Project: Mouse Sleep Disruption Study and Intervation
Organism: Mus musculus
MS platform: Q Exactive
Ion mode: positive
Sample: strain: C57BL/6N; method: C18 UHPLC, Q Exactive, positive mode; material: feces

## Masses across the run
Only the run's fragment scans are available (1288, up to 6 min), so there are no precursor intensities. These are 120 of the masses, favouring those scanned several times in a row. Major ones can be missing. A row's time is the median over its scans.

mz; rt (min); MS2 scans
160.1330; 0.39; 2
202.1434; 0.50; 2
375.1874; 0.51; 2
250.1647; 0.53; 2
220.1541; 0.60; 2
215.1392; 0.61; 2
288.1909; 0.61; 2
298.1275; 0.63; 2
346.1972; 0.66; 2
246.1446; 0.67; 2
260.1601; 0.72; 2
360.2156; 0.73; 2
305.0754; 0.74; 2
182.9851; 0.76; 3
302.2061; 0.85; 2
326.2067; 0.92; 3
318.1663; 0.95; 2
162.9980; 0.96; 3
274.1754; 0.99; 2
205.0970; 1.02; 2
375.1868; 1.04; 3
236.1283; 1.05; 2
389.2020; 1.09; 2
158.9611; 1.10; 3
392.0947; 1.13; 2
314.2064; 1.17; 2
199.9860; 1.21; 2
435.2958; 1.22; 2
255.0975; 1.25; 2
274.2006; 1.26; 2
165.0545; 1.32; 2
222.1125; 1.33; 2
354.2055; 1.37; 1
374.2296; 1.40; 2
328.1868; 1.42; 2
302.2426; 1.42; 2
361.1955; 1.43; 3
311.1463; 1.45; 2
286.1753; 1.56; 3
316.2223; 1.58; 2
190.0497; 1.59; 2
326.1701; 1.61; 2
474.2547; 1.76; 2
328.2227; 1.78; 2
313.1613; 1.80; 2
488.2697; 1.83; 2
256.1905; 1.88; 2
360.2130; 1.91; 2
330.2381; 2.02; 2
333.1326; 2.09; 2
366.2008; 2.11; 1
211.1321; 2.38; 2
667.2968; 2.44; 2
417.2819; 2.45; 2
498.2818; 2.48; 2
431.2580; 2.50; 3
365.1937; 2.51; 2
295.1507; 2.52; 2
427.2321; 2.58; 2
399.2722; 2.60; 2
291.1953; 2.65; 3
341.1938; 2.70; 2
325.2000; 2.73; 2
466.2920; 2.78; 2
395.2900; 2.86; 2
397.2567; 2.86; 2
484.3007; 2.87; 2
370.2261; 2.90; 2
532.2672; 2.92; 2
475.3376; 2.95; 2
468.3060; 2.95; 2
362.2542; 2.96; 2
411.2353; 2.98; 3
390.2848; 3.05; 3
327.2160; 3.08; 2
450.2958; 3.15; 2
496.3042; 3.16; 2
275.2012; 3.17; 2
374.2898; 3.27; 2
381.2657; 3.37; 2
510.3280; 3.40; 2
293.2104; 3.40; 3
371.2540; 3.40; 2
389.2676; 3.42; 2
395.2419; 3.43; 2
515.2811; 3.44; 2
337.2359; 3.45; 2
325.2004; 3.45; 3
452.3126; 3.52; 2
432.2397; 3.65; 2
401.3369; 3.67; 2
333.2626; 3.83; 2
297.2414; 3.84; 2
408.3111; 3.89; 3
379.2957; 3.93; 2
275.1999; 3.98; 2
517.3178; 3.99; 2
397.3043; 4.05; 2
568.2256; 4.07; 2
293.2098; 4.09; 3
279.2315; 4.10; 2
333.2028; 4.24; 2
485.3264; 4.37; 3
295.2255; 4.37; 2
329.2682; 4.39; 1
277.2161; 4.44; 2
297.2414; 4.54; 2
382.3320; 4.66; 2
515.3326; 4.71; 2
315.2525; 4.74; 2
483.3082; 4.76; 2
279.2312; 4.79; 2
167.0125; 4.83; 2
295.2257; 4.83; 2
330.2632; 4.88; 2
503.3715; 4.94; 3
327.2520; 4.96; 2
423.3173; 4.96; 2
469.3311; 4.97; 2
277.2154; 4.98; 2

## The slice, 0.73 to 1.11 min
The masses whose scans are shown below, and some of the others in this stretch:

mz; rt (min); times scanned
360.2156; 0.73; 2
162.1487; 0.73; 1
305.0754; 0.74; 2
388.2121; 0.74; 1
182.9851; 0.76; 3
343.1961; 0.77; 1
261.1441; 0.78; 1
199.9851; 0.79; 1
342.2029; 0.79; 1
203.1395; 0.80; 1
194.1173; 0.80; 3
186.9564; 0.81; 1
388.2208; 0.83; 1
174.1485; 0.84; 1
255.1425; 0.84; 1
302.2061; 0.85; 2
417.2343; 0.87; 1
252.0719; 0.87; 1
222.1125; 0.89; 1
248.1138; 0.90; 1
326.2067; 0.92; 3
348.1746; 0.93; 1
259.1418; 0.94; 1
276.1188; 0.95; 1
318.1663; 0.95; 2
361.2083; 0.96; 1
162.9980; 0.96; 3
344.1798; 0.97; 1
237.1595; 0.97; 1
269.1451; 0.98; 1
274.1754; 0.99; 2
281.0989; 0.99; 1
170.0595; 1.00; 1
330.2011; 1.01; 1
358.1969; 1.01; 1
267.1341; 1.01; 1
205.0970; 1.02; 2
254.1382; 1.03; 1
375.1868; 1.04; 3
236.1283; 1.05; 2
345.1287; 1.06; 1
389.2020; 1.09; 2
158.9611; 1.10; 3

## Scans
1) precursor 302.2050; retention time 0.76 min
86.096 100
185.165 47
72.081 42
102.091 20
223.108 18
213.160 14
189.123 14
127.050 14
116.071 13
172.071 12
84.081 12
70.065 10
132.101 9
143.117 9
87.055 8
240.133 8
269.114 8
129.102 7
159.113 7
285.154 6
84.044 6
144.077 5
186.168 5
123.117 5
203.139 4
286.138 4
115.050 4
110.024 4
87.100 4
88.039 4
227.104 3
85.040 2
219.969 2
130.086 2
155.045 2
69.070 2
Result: C14H28N3O4+; most likely C14H27N3O4 as [M+H]+. No structure assigned. (p = 0.98). Class: Polypeptides.
Chance of each structure for C14H27N3O4 [M+H]+:
Ile-Val-Ala, CCC(C)C(N)C(=O)NC(C(=O)NC(C)C(=O)O)C(C)C (6%)
Val-Ile-Ala, CCC(C)C(NC(=O)C(N)C(C)C)C(=O)NC(C)C(=O)O (4%)
not listed (90%)
Peak formulas, by exact mass:
70.065 C4H8N+
72.081 C4H10N+
84.044 C4H6NO+
84.081 C5H10N+
86.096 C5H12N+
87.055 C3H7N2O+
102.091 C5H12NO+
110.024 C5H4NO2+
115.050 C4H7N2O2+
116.071 C5H10NO2+
123.117 C9H15+
127.050 C5H7N2O2+
129.102 C6H13N2O+
132.101 C6H14NO2+
143.117 C7H15N2O+
144.077 C5H10N3O2+
159.113 C7H15N2O2+
172.071 C6H10N3O3+
185.165 C10H21N2O+
189.123 C8H17N2O3+
203.139 C9H19N2O3+ loss of C5H9NO
213.160 C11H21N2O2+ loss of C3H7NO2
240.133 C11H18N3O3+

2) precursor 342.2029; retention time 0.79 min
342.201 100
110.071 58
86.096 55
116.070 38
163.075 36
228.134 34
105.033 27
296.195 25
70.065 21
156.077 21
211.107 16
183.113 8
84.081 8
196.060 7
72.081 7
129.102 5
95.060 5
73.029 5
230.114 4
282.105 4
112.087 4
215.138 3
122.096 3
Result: The ion is C16H28N3O5+. (p = 1.00).
Peak formulas, by exact mass:
70.065 C4H8N+
72.081 C4H10N+
73.029 C3H5O2+
84.081 C5H10N+
86.096 C5H12N+
95.060 C5H7N2+
105.033 C7H5O+
110.071 C5H8N3+
112.087 C5H10N3+
116.070 C5H10NO2+
122.096 C8H12N+
129.102 C6H13N2O+
156.077 C6H10N3O2+
163.075 C10H11O2+
183.113 C9H15N2O2+
196.060 C9H10NO4+
211.107 C10H15N2O3+
215.138 C10H19N2O3+
228.134 C10H18N3O3+
230.114 C9H16N3O4+
296.195 C15H26N3O3+ loss of CH2O2
342.201 precursor

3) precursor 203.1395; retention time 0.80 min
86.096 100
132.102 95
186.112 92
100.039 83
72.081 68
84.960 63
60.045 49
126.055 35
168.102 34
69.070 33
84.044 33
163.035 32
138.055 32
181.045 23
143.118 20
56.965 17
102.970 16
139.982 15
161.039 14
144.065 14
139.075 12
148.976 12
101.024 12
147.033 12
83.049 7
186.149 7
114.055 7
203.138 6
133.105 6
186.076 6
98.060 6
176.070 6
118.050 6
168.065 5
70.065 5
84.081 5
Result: The ion is C9H19N2O3+. (p = 1.00). Class: Carboxylic acids and derivatives.
Chance of each structure for C9H18N2O3 [M+H]+:
2-(3-aminopropanoylamino)-3-methylpentanoic acid, CCC(C)C(NC(=O)CCN)C(=O)O (10%)
not listed (90%)
Peak formulas, by exact mass:
60.045 C2H6NO+
69.070 C5H9+
70.065 C4H8N+
72.081 C4H10N+
83.049 C5H7O+
84.044 C4H6NO+
84.081 C5H10N+
86.096 C5H12N+
98.060 C5H8NO+
100.039 C4H6NO2+
101.024 C4H5O3+
114.055 C5H8NO2+ loss of C4H11NO
118.050 C4H8NO3+ loss of C5H11N
126.055 C6H8NO2+
132.102 C6H14NO2+ loss of C3H5NO
139.075 C8H11O2+
143.118 C7H15N2O+ loss of C2H4O2
144.065 C6H10NO3+ loss of C3H9N
168.102 C9H14NO2+ loss of H2O + NH3
186.112 C9H16NO3+ loss of NH3
203.138 precursor

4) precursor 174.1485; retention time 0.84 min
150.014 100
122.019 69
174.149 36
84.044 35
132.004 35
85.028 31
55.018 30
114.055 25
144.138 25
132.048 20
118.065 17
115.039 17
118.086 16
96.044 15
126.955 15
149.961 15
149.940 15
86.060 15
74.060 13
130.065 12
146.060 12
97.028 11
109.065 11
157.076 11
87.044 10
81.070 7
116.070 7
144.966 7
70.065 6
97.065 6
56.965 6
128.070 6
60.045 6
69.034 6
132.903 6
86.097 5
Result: Ion formula probably C9H20NO2+. Some main peaks are unassigned, so the spectrum may be mixed.

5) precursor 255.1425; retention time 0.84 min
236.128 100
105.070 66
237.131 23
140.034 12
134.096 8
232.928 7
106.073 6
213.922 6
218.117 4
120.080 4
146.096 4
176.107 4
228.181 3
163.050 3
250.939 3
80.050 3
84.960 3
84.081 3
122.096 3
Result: Ion formula probably C13H20NO4+. The selected precursor is its M+1 isotope peak. (p = 0.79)

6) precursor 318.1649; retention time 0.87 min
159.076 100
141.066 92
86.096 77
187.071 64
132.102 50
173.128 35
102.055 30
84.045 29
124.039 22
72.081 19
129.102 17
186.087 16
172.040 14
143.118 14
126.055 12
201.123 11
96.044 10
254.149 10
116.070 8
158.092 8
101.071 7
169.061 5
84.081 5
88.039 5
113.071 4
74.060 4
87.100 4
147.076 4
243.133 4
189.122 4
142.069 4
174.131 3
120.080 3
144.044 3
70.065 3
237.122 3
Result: C13H24N3O6+; most likely C13H23N3O6 as [M+H]+. No structure assigned. (p = 0.98).
Peak formulas, by exact mass:
72.081 C4H10N+
74.060 C3H8NO+
84.045 C4H6NO+
84.081 C5H10N+
86.096 C5H12N+
88.039 C3H6NO2+
96.044 C5H6NO+
101.071 C4H9N2O+
102.055 C4H8NO2+
113.071 C5H9N2O+
116.070 C5H10NO2+
124.039 C6H6NO2+
126.055 C6H8NO2+
129.102 C6H13N2O+
132.102 C6H14NO2+
141.066 C6H9N2O2+
143.118 C7H15N2O+
147.076 C5H11N2O3+
158.092 C6H12N3O2+
159.076 C6H11N2O3+
169.061 C7H9N2O3+
172.040 C10H6NO2+
173.128 C8H17N2O2+
186.087 C7H12N3O3+
187.071 C7H11N2O4+
201.123 C9H17N2O3+
254.149 C12H20N3O3+ loss of CH2O2 + H2O

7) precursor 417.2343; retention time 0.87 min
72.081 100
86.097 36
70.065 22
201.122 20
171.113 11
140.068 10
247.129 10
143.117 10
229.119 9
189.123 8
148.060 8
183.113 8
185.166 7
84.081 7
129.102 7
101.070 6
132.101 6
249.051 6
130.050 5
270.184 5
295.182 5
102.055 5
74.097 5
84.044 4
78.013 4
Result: C18H33N4O7+; most likely C18H32N4O7 as [M+H]+. No structure assigned. (p = 0.96). Class: Polypeptides.
Peak formulas, by exact mass:
70.065 C4H8N+
72.081 C4H10N+
74.097 C4H12N+
84.044 C4H6NO+
84.081 C5H10N+
86.097 C5H12N+
101.070 C4H9N2O+
102.055 C4H8NO2+
129.102 C6H13N2O+
130.050 C5H8NO3+
132.101 C6H14NO2+
143.117 C7H15N2O+
148.060 C5H10NO4+
171.113 C8H15N2O2+
183.113 C9H15N2O2+
185.166 C10H21N2O+
189.123 C8H17N2O3+
201.122 C9H17N2O3+
229.119 C10H17N2O4+
247.129 C10H19N2O5+

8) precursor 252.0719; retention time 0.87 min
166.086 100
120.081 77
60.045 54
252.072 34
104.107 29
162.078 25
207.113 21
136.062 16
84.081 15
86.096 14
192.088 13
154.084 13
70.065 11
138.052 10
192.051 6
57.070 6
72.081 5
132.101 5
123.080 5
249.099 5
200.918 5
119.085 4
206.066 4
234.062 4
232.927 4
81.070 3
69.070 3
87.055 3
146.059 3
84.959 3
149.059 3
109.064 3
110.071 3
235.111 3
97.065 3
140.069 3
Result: C9H10N5O4+; most likely C9H9N5O4 as [M+H]+. No structure assigned. (p = 0.95). Class: Carboxylic acids and derivatives.
Chance of each structure for C9H9N5O4 [M+H]+:
2-(9H-purin-6-ylamino)butanedioic acid, O=C(O)CC(Nc1ncnc2[nH]cnc12)C(=O)O (46%)
O=C(O)CC(N=c1ncnc2[nH][nH]cc1-2)C(=O)O (in silico) (3%)
not listed (51%)
Peak formulas, by exact mass:
60.045 C2H6NO+
162.078 C7H8N5+ loss of C2H2O4
192.051 C7H6N5O2+ loss of C2H4O2
206.066 C8H8N5O2+ loss of CH2O2
234.062 C9H8N5O3+ loss of H2O
252.072 precursor

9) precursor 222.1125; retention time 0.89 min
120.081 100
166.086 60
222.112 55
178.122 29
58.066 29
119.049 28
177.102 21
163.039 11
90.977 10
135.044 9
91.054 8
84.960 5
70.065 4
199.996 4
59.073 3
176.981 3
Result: [M+H]+ of C12H15NO3; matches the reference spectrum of CCC(=O)NC(Cc1ccccc1)C(=O)O.
Peak formulas, by exact mass:
58.066 C3H8N+
70.065 C4H8N+
91.054 C7H7+ benzyl/tropylium
119.049 C8H7O+
120.081 C8H10N+ phenylalanine immonium
135.044 C8H7O2+ loss of C4H9NO
163.039 C9H7O3+ loss of C3H9N
166.086 C9H12NO2+ (*NC(Cc1ccccc1)C(=O)O)
178.122 C11H16NO+ loss of CO2
222.112 precursor

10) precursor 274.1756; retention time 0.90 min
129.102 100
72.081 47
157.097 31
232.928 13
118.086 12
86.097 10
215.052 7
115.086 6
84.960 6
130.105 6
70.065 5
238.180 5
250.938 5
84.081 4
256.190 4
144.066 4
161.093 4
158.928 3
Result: C12H24N3O4+; most likely C12H23N3O4 as [M+H]+. No structure assigned. (p = 0.99).
Chance of each structure for C12H23N3O4 [M+H]+:
Gly-Val-Val, CC(C)C(NC(=O)C(NC(=O)CN)C(C)C)C(=O)O (24%)
not listed (76%)
Peak formulas, by exact mass:
70.065 C4H8N+
72.081 C4H10N+
84.081 C5H10N+
86.097 C5H12N+
115.086 C5H11N2O+
118.086 C5H12NO2+
129.102 C6H13N2O+
144.066 C6H10NO3+
157.097 C7H13N2O2+

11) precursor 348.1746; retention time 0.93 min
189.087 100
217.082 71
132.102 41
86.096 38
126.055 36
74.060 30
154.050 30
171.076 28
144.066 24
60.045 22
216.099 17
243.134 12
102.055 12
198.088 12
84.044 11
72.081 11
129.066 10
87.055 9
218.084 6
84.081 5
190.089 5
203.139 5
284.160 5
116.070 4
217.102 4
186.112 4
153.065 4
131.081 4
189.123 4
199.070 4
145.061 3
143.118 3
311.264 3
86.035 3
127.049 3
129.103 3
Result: C14H26N3O7+; most likely C14H25N3O7 as [M+H]+. No structure assigned. (p = 0.97).
Peak formulas, by exact mass:
60.045 C2H6NO+
72.081 C4H10N+
74.060 C3H8NO+
84.044 C4H6NO+
84.081 C5H10N+
86.096 C5H12N+
87.055 C3H7N2O+
102.055 C4H8NO2+
116.070 C5H10NO2+
126.055 C6H8NO2+
129.066 C5H9N2O2+
131.081 C5H11N2O2+
132.102 C6H14NO2+
144.066 C6H10NO3+
153.065 C7H9N2O2+
154.050 C7H8NO3+
171.076 C7H11N2O3+
186.112 C9H16NO3+
189.087 C7H13N2O4+
198.088 C8H12N3O3+
203.139 C9H19N2O3+
216.099 C8H14N3O4+
217.082 C8H13N2O5+
243.134 C11H19N2O4+
284.160 C13H22N3O4+ loss of CH2O2 + H2O

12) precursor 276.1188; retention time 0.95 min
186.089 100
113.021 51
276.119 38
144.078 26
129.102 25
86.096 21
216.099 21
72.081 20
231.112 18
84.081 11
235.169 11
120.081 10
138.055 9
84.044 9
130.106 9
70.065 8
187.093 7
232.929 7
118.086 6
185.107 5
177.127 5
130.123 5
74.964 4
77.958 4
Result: C13H19NNaO4+; most likely C13H19NO4 as [M+Na]+. No structure assigned. (p = 0.91). Class: Benzene and substituted derivatives.
Peak formulas, by exact mass:
70.065 C4H8N+
72.081 C4H10N+
84.044 C4H6NO+
84.081 C5H10N+
86.096 C5H12N+
113.021 C3H6NaO3+
118.086 C5H12NO2+
120.081 C8H10N+
130.123 C7H16NO+
138.055 C7H8NO2+
144.078 C8H11NNa+
177.127 C12H17O+ loss of CH2NNaO3
186.089 C10H13NNaO+ loss of C3H6O3
216.099 C11H15NNaO2+ loss of C2H4O2
276.119 precursor

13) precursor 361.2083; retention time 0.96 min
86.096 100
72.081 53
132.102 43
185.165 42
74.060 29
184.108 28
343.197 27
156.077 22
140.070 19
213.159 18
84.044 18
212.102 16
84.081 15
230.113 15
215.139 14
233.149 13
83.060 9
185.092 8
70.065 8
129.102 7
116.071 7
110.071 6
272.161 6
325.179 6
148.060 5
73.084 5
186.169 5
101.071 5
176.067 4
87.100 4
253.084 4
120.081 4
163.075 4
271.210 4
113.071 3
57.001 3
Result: C15H29N4O6+; most likely C15H28N4O6 as [M+H]+. No structure assigned. (p = 0.98).
Peak formulas, by exact mass:
70.065 C4H8N+
72.081 C4H10N+
74.060 C3H8NO+
83.060 C4H7N2+
84.044 C4H6NO+
84.081 C5H10N+
86.096 C5H12N+
101.071 C4H9N2O+
110.071 C5H8N3+
116.071 C5H10NO2+
129.102 C6H13N2O+
132.102 C6H14NO2+
140.070 C7H10NO2+
148.060 C5H10NO4+
156.077 C6H10N3O2+
176.067 C5H10N3O4+
184.108 C8H14N3O2+
185.092 C8H13N2O3+
185.165 C10H21N2O+
212.102 C9H14N3O3+
213.159 C11H21N2O2+
215.139 C10H19N2O3+
230.113 C9H16N3O4+
233.149 C10H21N2O4+
272.161 C12H22N3O4+ loss of C3H7NO2
343.197 C15H27N4O5+ loss of H2O

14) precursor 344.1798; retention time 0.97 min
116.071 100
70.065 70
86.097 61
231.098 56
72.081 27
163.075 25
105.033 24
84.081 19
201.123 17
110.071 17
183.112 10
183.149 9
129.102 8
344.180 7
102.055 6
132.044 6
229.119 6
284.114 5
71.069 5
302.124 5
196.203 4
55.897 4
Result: C15H26N3O6+; most likely C15H25N3O6 as [M+H]+. No structure assigned. (p = 0.97). Class: Polypeptides.
Chance of each structure for C15H25N3O6 [M+H]+:
Ile-Asp-Pro, CCC(C)C(N)C(=O)NC(CC(=O)O)C(=O)N1CCCC1C(=O)O (49%)
Leu-Asp-Pro, CC(C)CC(N)C(=O)NC(CC(=O)O)C(=O)N1CCCC1C(=O)O (11%)
not listed (40%)
Peak formulas, by exact mass:
70.065 C4H8N+
72.081 C4H10N+
84.081 C5H10N+
86.097 C5H12N+
102.055 C4H8NO2+
105.033 C7H5O+
110.071 C5H8N3+
116.071 C5H10NO2+
129.102 C6H13N2O+
132.044 C8H6NO+
163.075 C10H11O2+
183.112 C9H15N2O2+
183.149 C10H19N2O+
201.123 C9H17N2O3+
229.119 C10H17N2O4+
231.098 C9H15N2O5+
284.114 C13H18NO6+ loss of C2H8N2
344.180 precursor

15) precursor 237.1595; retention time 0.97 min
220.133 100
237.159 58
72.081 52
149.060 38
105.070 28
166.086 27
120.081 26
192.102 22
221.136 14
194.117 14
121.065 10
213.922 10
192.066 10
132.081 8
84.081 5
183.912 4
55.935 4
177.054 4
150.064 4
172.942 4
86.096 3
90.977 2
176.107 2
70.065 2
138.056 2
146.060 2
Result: C13H21N2O2+; most likely C13H20N2O2 as [M+H]+. No structure assigned. (p = 0.93).
Chance of each structure for C13H20N2O2 [M+H]+:
N-(4-aminobutyl)-3-(4-hydroxyphenyl)propanimidic acid, NCCCCNC(=O)CCc1ccc(O)cc1 (25%)
NCCCCNC(=O)CCc1cccc(O)c1 (in silico) (10%)
N-(4-aminobutyl)-3-(2-hydroxyphenyl)propanamide, NCCCCNC(=O)CCc1ccccc1O (8%)
not listed (57%)
Peak formulas, by exact mass:
72.081 C4H10N+
84.081 C5H10N+
105.070 C8H9+
120.081 C8H10N+
121.065 C8H9O+
132.081 C9H10N+
149.060 C9H9O2+ loss of C4H12N2
166.086 C9H12NO2+ loss of C4H9N
192.102 C11H14NO2+ loss of C2H7N
194.117 C11H16NO2+ loss of C2H5N
220.133 C13H18NO2+ loss of NH3
237.159 precursor

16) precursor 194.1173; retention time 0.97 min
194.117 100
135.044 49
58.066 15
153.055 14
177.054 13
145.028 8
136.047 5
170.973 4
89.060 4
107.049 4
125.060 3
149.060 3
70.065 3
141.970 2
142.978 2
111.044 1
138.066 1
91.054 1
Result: C11H16NO2+; most likely C11H15NO2 as [M+H]+. No structure assigned. (p = 0.91).
Peak formulas, by exact mass:
58.066 C3H8N+
70.065 C4H8N+
107.049 C7H7O+ loss of C4H9NO
125.060 C7H9O2+ loss of C4H7N
135.044 C8H7O2+ loss of C3H9N
149.060 C9H9O2+ loss of C2H7N
194.117 precursor

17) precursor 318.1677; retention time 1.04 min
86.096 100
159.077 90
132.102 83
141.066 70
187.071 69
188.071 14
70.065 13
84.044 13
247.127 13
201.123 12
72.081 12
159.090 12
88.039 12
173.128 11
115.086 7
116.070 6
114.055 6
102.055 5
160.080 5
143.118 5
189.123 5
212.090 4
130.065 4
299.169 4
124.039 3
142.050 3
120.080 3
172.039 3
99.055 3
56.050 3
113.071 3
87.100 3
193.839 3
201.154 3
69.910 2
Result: C13H24N3O6+; most likely C13H23N3O6 as [M+H]+. No structure assigned. (p = 0.98).
Peak formulas, by exact mass:
70.065 C4H8N+
72.081 C4H10N+
84.044 C4H6NO+
86.096 C5H12N+
88.039 C3H6NO2+
102.055 C4H8NO2+
114.055 C5H8NO2+
115.086 C5H11N2O+
116.070 C5H10NO2+
132.102 C6H14NO2+
141.066 C6H9N2O2+
143.118 C7H15N2O+
159.077 C6H11N2O3+
173.128 C8H17N2O2+
187.071 C7H11N2O4+
189.123 C8H17N2O3+
201.123 C9H17N2O3+
247.127 C10H19N2O5+ loss of C3H5NO

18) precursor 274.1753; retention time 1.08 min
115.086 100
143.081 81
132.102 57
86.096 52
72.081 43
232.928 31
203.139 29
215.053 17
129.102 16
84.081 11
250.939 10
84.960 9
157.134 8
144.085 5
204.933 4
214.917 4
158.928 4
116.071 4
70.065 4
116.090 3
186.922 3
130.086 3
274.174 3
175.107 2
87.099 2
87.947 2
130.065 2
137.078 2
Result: C12H24N3O4+; most likely C12H23N3O4 as [M+H]+. No structure assigned. (p = 0.96).
Peak formulas, by exact mass:
72.081 C4H10N+
84.081 C5H10N+
86.096 C5H12N+
115.086 C5H11N2O+
129.102 C6H13N2O+
132.102 C6H14NO2+
143.081 C6H11N2O2+
157.134 C8H17N2O+
203.139 C9H19N2O3+ loss of C3H5NO
274.174 precursor

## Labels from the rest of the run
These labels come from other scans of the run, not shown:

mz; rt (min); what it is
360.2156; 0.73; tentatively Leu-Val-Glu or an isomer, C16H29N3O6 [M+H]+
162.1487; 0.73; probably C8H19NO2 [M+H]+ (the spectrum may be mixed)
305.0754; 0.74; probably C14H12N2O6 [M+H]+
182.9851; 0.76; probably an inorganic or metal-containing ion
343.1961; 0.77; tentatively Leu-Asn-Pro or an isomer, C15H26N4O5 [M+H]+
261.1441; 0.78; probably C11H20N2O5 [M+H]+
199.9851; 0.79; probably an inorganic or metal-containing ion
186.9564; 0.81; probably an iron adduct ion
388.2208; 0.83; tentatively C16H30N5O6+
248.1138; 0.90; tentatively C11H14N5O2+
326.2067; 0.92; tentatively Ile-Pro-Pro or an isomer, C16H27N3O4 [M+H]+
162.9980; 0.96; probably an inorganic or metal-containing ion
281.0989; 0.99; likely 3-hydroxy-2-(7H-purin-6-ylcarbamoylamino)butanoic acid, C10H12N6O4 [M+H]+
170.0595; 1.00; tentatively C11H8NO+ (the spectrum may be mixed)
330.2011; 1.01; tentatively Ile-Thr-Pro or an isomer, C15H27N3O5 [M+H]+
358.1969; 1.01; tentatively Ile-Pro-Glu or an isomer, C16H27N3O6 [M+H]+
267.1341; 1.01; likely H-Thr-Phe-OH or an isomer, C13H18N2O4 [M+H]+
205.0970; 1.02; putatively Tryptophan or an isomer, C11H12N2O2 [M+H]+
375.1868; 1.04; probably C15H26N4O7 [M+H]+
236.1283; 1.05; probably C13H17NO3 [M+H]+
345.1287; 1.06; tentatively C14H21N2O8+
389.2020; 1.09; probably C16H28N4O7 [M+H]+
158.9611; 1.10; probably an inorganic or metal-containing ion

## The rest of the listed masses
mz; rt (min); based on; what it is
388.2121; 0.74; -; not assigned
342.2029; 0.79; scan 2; C16H28N3O5+
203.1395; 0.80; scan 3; C9H19N2O3+
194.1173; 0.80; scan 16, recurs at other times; probably C11H15NO2 [M+H]+ (perhaps background, or a peak's tail)
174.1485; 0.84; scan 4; tentatively C9H20NO2+ (the spectrum may be mixed)
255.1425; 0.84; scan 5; perhaps an isotope peak of C13H20NO4+
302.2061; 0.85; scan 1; probably C14H27N3O4 [M+H]+
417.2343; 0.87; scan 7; probably C18H32N4O7 [M+H]+
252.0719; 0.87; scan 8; probably C9H9N5O4 [M+H]+
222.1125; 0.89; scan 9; putatively CCC(=O)NC(Cc1ccccc1)C(=O)O, C12H15NO3 [M+H]+
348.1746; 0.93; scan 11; probably C14H25N3O7 [M+H]+
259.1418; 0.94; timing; probably [M+Na]+ of the molecule that gives 237.1595 (C13H20N2O2)
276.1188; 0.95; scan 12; probably C13H19NO4 [M+Na]+
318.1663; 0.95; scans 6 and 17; probably C13H23N3O6 [M+H]+
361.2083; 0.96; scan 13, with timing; probably [M+NH4]+ of the molecule that gives 344.1798 (C15H25N3O6)
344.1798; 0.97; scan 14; probably C15H25N3O6 [M+H]+
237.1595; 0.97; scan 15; probably C13H20N2O2 [M+H]+
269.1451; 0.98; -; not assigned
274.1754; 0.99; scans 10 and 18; probably C12H23N3O4 [M+H]+
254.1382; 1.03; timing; probably [M+H]+ of the molecule that gives 276.1188 (C13H19NO4)

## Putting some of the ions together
- At 0.95 min, 2 masses probably come from one molecule, C13H19NO4: 276.1188 [M+Na]+ and 254.1382 [M+H]+.
- At 0.97 min, 2 masses probably come from one molecule, C15H25N3O6: 344.1798 [M+H]+ and 361.2083 [M+NH4]+.
- At 0.97 min, 2 masses probably come from one molecule, C13H20N2O2: 237.1595 [M+H]+ and 259.1418 [M+Na]+.